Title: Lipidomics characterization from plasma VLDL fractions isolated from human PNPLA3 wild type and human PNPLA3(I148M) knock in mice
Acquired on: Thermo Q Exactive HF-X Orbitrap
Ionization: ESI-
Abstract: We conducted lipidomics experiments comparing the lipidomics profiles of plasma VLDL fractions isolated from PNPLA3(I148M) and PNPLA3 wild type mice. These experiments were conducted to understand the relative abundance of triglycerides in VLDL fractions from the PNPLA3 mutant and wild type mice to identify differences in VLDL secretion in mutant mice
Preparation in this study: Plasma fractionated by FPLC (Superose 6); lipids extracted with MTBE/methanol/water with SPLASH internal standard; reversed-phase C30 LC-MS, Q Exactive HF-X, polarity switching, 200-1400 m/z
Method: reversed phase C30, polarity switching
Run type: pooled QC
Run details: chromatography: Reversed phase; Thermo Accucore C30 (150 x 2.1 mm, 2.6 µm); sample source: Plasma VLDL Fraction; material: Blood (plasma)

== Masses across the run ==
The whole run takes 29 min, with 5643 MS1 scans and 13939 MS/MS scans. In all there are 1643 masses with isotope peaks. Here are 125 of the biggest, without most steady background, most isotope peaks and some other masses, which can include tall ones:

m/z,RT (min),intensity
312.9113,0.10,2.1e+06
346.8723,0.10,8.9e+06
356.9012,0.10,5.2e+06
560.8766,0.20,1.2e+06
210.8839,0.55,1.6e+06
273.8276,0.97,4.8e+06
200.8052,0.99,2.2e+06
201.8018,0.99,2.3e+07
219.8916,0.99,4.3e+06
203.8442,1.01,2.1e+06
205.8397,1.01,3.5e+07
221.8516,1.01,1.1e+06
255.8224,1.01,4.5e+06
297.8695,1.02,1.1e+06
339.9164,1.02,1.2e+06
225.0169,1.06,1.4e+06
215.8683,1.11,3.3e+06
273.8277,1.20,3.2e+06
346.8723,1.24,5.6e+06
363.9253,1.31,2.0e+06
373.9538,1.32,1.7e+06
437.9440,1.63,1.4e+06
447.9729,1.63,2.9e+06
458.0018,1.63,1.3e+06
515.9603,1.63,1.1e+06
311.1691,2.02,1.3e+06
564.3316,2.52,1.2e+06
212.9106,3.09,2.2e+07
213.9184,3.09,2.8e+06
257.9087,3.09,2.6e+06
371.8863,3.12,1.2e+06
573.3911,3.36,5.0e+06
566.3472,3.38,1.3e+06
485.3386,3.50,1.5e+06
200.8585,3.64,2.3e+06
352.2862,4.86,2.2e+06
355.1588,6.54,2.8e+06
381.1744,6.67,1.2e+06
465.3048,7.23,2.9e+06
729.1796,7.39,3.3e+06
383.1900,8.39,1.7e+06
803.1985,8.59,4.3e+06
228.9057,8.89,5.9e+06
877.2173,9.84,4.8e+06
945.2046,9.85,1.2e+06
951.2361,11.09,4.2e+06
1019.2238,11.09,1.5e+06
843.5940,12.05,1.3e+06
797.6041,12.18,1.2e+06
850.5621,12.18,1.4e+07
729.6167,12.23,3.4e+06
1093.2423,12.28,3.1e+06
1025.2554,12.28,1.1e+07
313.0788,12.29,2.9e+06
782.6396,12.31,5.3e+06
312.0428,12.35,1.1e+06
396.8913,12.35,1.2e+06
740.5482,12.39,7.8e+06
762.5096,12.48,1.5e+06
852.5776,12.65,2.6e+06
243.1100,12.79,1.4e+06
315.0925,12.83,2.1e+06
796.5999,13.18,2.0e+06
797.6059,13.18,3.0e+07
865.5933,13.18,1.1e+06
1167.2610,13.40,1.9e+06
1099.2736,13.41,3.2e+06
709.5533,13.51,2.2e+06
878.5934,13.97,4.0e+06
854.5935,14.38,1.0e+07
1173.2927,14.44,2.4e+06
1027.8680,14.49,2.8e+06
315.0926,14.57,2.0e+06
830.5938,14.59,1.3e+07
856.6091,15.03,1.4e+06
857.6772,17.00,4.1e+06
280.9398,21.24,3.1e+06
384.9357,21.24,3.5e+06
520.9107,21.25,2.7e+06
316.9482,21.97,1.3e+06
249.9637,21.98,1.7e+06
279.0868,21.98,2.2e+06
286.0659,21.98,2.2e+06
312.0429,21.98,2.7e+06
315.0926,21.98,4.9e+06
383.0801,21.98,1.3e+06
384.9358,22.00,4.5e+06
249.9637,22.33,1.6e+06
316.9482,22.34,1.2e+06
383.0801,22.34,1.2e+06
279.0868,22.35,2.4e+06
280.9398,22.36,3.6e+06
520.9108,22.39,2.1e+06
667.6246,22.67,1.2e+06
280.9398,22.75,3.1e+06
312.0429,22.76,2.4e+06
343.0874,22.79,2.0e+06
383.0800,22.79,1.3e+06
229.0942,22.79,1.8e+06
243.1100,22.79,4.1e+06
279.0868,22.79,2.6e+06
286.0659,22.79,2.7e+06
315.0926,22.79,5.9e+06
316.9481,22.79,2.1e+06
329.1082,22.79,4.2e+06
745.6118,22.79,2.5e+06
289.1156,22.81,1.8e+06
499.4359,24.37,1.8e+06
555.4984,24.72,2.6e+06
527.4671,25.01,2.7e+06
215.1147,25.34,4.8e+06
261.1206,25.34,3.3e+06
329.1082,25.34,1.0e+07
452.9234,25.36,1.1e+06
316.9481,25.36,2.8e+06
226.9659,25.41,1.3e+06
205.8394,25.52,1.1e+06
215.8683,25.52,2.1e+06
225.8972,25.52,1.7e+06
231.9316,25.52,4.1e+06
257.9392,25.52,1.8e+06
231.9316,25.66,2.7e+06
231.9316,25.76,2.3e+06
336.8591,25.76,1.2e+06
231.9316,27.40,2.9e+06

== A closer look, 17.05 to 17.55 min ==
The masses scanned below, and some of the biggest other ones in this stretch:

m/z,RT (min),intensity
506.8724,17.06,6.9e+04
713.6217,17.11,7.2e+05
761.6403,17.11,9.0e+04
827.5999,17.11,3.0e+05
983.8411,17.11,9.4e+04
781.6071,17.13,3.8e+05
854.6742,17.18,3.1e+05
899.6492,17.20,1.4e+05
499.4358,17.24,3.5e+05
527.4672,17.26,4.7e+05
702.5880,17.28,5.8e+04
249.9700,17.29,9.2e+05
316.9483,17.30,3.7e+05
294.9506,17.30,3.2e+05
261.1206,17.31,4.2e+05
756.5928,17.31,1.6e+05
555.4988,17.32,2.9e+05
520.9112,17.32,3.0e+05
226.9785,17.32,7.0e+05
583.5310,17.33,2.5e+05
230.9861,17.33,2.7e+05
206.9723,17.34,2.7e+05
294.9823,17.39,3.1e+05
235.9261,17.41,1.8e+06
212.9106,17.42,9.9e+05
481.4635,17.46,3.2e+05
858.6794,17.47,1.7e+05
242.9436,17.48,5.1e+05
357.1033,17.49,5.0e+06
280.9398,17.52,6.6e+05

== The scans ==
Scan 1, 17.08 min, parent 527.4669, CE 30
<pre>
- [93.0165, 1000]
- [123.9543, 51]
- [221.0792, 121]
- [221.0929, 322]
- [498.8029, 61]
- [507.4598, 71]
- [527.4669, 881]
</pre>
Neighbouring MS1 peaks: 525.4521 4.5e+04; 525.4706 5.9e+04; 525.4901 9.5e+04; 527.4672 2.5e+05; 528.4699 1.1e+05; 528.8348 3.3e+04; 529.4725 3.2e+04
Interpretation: Composition C32H63O5-; not identified further. Another ion of the same compound would help confirm this. Much of the strong signal is not assigned to this ion.

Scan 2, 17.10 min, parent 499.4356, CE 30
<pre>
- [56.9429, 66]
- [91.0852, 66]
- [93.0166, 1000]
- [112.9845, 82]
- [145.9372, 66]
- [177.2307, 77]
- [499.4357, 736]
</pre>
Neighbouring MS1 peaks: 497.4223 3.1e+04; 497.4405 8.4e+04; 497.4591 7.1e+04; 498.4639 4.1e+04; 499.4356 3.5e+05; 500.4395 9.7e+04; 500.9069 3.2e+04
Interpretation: Composition C30H59O5-; not identified further. Another ion of the same compound would help confirm this. Much of the strong signal is not assigned to this ion.

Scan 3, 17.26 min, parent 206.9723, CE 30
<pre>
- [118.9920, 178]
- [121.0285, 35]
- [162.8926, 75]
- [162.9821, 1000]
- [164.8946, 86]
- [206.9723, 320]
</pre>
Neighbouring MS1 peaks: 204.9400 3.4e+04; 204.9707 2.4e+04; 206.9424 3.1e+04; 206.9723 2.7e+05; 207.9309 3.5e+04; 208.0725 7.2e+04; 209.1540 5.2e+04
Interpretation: Likely inorganic or metal-containing ion.

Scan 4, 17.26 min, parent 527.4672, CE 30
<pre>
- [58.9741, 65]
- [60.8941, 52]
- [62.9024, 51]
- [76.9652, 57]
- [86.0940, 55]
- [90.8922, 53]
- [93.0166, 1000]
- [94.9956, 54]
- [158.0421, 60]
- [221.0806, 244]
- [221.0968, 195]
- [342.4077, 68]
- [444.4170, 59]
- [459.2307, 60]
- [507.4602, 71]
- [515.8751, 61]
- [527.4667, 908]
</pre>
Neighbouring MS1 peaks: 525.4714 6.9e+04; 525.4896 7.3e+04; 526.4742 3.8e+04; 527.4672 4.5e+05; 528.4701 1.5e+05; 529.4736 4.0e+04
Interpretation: Tentative composition C32H63O5-. Another ion of the same compound would help confirm this.

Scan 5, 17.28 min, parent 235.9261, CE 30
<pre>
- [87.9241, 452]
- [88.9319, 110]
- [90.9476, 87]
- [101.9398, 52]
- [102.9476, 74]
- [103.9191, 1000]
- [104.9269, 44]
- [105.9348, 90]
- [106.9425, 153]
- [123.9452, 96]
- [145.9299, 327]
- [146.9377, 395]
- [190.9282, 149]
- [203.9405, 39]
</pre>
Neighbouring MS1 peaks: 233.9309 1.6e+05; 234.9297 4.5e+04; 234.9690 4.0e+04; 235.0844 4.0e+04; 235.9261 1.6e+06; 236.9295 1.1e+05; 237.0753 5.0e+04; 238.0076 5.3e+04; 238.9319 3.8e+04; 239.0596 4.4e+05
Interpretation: Likely inorganic or metal-containing ion.

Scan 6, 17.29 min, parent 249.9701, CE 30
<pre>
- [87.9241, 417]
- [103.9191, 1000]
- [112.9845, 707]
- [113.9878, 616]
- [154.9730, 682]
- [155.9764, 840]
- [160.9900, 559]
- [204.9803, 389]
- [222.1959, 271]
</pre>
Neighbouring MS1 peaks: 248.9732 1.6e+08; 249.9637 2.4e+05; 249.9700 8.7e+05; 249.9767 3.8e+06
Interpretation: Likely inorganic or metal-containing ion. The spectrum may be mixed.

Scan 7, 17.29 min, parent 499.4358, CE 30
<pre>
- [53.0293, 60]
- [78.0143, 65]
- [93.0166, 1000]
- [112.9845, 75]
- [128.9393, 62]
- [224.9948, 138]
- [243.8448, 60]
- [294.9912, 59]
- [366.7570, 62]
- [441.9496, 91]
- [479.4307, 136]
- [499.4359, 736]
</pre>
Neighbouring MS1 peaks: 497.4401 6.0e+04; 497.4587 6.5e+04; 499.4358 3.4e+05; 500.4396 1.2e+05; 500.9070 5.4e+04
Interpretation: Composition C30H59O5-; not identified further. Another ion of the same compound would help confirm this. Much of the strong signal is not assigned to this ion.

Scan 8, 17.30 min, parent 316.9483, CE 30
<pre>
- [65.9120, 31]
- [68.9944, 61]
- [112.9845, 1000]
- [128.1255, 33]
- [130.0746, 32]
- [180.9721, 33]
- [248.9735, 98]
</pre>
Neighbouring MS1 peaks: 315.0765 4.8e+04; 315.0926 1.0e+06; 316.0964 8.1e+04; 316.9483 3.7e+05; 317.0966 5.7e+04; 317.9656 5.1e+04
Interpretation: Likely inorganic or metal-containing ion.

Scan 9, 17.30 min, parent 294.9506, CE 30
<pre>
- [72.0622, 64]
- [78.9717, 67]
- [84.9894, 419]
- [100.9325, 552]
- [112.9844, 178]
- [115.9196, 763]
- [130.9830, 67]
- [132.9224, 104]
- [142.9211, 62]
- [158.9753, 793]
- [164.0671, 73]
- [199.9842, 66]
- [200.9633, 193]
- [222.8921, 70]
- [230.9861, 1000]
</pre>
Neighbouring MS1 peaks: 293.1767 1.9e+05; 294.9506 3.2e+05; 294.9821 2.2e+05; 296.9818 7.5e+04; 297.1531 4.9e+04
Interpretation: Likely inorganic or metal-containing ion.

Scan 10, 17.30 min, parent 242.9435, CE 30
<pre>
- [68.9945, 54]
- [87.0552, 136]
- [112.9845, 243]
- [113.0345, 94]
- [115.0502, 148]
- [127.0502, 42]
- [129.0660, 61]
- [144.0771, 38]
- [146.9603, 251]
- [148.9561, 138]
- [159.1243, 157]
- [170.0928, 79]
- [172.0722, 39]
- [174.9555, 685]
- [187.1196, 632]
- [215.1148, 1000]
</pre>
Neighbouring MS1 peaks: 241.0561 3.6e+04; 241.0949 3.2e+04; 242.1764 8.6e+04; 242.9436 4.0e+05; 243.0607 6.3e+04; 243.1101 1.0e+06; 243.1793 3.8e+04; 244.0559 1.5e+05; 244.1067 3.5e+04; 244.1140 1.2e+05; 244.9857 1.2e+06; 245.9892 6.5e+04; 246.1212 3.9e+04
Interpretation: No confident formula. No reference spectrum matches. The spectrum may be mixed.

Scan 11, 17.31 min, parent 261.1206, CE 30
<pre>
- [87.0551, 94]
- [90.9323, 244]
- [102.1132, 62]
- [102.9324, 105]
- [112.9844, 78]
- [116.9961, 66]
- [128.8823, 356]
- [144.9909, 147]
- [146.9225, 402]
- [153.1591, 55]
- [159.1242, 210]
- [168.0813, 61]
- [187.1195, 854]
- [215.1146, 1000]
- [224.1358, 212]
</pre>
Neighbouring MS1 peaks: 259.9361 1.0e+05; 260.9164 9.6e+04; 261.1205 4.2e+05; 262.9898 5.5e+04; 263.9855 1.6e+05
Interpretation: Tentative composition C9H17N4O5-.
Peak formulas, by exact mass: 215.1146: C8H15N4O3- (CH2O2 lost) | 187.1195: C7H15N4O2- (C2H2O3 lost) | 159.1242: C6H15N4O- (C3H2O4 lost)

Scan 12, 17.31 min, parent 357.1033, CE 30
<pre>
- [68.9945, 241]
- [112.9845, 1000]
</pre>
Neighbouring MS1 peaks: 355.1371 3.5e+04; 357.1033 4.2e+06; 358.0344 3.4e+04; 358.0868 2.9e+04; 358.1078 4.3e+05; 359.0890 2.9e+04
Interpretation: Tentative composition C11H18N4NaO8-. Another ion of the same compound would help confirm this.
Peak formulas, by exact mass: 112.9845: C2H2NaO4-

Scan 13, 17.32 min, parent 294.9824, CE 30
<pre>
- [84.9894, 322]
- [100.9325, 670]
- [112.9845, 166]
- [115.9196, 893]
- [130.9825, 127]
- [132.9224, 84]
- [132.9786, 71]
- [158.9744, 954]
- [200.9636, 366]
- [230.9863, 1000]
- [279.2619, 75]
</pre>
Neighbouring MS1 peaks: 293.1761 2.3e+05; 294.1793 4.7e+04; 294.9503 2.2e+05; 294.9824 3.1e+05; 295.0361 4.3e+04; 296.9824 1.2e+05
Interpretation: Likely inorganic or metal-containing ion.

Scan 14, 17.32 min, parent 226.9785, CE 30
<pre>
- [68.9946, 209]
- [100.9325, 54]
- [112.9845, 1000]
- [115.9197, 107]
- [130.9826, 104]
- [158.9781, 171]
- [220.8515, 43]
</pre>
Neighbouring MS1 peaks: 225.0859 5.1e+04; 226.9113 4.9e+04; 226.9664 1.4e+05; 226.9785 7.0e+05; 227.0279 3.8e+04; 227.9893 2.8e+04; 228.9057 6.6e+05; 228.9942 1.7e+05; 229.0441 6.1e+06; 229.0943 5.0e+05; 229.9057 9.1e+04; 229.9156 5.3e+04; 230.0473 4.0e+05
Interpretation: Likely inorganic or metal-containing ion.

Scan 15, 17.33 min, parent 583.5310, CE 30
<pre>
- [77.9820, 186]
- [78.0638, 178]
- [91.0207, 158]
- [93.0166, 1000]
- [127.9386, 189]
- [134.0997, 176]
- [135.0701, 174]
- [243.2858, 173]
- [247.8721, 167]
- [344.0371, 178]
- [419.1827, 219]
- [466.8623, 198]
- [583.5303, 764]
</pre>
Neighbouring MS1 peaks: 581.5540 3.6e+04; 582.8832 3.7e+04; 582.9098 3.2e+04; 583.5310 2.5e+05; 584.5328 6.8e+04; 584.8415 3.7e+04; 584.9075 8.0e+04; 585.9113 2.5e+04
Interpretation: Tentative composition C36H71O5-. Another ion of the same compound would help confirm this. Much of the strong signal is not assigned to this ion.

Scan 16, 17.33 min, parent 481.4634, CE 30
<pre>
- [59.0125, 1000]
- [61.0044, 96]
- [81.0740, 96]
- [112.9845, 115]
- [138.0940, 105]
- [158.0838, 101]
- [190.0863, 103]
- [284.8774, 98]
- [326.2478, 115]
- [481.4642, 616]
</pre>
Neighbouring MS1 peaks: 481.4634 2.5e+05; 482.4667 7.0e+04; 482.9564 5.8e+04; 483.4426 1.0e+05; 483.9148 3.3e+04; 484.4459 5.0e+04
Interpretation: Composition C31H61O3-; not identified further. This scan alone may not settle the call.

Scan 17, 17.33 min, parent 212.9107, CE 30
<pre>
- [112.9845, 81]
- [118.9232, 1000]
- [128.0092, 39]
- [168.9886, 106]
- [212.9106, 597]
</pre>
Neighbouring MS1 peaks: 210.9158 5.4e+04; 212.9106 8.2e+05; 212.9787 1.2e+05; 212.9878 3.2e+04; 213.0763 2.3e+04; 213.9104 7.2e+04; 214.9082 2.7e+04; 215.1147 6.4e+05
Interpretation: Likely inorganic or metal-containing ion.

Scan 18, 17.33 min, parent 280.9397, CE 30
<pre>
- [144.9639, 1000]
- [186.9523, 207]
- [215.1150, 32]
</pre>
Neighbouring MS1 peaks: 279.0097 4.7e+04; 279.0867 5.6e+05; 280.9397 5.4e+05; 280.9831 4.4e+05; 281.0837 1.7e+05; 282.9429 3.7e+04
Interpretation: Likely inorganic or metal-containing ion. The spectrum may be mixed.

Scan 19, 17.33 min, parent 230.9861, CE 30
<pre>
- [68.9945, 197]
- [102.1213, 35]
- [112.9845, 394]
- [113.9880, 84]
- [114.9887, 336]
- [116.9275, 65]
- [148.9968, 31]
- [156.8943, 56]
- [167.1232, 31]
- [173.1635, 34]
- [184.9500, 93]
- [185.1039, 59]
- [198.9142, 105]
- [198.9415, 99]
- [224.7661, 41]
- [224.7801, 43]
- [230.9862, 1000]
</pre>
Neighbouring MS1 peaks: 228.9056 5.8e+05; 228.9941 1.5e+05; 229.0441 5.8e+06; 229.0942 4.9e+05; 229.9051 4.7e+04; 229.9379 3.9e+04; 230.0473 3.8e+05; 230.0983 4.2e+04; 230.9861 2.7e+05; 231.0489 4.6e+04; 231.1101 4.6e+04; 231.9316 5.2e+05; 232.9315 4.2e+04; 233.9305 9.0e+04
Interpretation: Likely inorganic or metal-containing ion.

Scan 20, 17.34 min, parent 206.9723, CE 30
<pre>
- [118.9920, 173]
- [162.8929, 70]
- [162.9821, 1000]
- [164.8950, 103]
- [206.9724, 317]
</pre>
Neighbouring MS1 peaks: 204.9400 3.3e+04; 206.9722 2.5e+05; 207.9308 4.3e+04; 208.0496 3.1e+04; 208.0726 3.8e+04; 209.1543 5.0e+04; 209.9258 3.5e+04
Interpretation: Likely inorganic or metal-containing ion.

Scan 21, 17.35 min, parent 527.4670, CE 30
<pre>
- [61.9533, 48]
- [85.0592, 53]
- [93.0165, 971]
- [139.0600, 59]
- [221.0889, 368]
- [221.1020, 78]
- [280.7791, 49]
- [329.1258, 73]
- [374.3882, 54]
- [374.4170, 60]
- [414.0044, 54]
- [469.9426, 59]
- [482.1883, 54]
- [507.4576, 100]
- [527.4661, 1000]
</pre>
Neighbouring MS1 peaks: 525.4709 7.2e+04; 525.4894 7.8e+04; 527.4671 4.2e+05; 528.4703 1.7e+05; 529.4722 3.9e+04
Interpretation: Composition C32H63O5-; not identified further. Another ion of the same compound would help confirm this. Much of the strong signal is not assigned to this ion.

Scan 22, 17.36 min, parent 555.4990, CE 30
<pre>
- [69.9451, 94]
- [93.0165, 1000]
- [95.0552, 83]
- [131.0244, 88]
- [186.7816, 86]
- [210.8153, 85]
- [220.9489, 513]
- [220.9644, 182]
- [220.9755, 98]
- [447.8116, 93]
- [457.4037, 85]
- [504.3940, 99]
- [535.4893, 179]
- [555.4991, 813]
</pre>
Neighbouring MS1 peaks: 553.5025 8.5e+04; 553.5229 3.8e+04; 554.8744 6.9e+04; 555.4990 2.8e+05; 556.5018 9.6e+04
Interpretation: Tentative composition C34H67O5-. Another ion of the same compound would help confirm this. Much of the strong signal is not assigned to this ion.

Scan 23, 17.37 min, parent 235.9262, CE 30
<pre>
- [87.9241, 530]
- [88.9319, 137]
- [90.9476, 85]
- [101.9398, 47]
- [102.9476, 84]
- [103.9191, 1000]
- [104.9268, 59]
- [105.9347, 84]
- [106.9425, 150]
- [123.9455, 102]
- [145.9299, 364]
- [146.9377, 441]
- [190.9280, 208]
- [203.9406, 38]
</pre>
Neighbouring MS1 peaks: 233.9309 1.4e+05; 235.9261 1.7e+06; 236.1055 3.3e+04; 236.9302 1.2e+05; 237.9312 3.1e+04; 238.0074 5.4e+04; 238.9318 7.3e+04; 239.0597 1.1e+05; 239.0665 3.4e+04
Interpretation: Likely inorganic or metal-containing ion.

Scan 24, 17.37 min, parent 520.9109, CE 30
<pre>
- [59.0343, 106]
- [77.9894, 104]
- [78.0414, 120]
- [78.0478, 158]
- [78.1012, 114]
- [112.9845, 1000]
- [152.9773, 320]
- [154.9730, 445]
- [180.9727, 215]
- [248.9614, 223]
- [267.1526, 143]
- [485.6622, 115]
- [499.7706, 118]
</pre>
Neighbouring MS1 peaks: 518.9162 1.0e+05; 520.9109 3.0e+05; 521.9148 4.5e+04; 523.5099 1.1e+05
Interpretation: Likely inorganic or metal-containing ion.

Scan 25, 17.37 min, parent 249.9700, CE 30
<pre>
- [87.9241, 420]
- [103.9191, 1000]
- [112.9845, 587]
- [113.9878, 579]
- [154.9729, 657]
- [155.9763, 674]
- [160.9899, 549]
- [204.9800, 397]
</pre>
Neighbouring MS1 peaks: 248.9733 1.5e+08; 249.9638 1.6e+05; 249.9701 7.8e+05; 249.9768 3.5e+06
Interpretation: Likely inorganic or metal-containing ion. The spectrum may be mixed.

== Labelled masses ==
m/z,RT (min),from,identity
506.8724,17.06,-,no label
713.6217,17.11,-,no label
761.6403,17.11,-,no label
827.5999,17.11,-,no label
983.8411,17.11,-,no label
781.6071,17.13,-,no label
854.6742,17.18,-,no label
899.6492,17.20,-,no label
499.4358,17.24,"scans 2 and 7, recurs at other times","probably C30H59O5- (the spectrum may be mixed) (perhaps background, or a peak's tail)"
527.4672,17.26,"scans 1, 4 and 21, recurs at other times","probably C32H63O5- (the spectrum may be mixed) (perhaps background, or a peak's tail)"
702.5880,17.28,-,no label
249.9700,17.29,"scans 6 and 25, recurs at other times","probably an inorganic or metal-containing ion (perhaps background, or a peak's tail)"
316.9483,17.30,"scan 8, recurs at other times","probably an inorganic or metal-containing ion (perhaps background, or a peak's tail)"
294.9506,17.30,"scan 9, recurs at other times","probably an inorganic or metal-containing ion (perhaps background, or a peak's tail)"
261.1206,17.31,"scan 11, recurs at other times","tentatively C9H17N4O5- (perhaps background, or a peak's tail)"
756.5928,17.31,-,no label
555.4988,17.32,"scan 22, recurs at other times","tentatively C34H67O5- (the spectrum may be mixed) (perhaps background, or a peak's tail)"
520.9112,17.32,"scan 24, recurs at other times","probably an inorganic or metal-containing ion (perhaps background, or a peak's tail)"
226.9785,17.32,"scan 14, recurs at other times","probably an inorganic or metal-containing ion (perhaps background, or a peak's tail)"
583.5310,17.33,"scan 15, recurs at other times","tentatively C36H71O5- (the spectrum may be mixed) (perhaps background, or a peak's tail)"
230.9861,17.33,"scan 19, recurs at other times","probably an inorganic or metal-containing ion (perhaps background, or a peak's tail)"
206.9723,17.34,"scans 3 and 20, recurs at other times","probably an inorganic or metal-containing ion (perhaps background, or a peak's tail)"
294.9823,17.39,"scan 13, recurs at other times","probably an inorganic or metal-containing ion (perhaps background, or a peak's tail)"
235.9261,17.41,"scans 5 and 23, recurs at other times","probably an inorganic or metal-containing ion (perhaps background, or a peak's tail)"
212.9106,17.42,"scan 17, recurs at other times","probably an inorganic or metal-containing ion (perhaps background, or a peak's tail)"
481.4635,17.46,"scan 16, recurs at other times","probably C31H61O3- (perhaps background, or a peak's tail)"
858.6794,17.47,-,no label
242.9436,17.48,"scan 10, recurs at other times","no label (perhaps background, or a peak's tail)"
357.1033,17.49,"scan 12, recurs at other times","tentatively C11H18N4NaO8- (perhaps background, or a peak's tail)"
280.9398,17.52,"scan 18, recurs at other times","probably an inorganic or metal-containing ion (perhaps background, or a peak's tail)"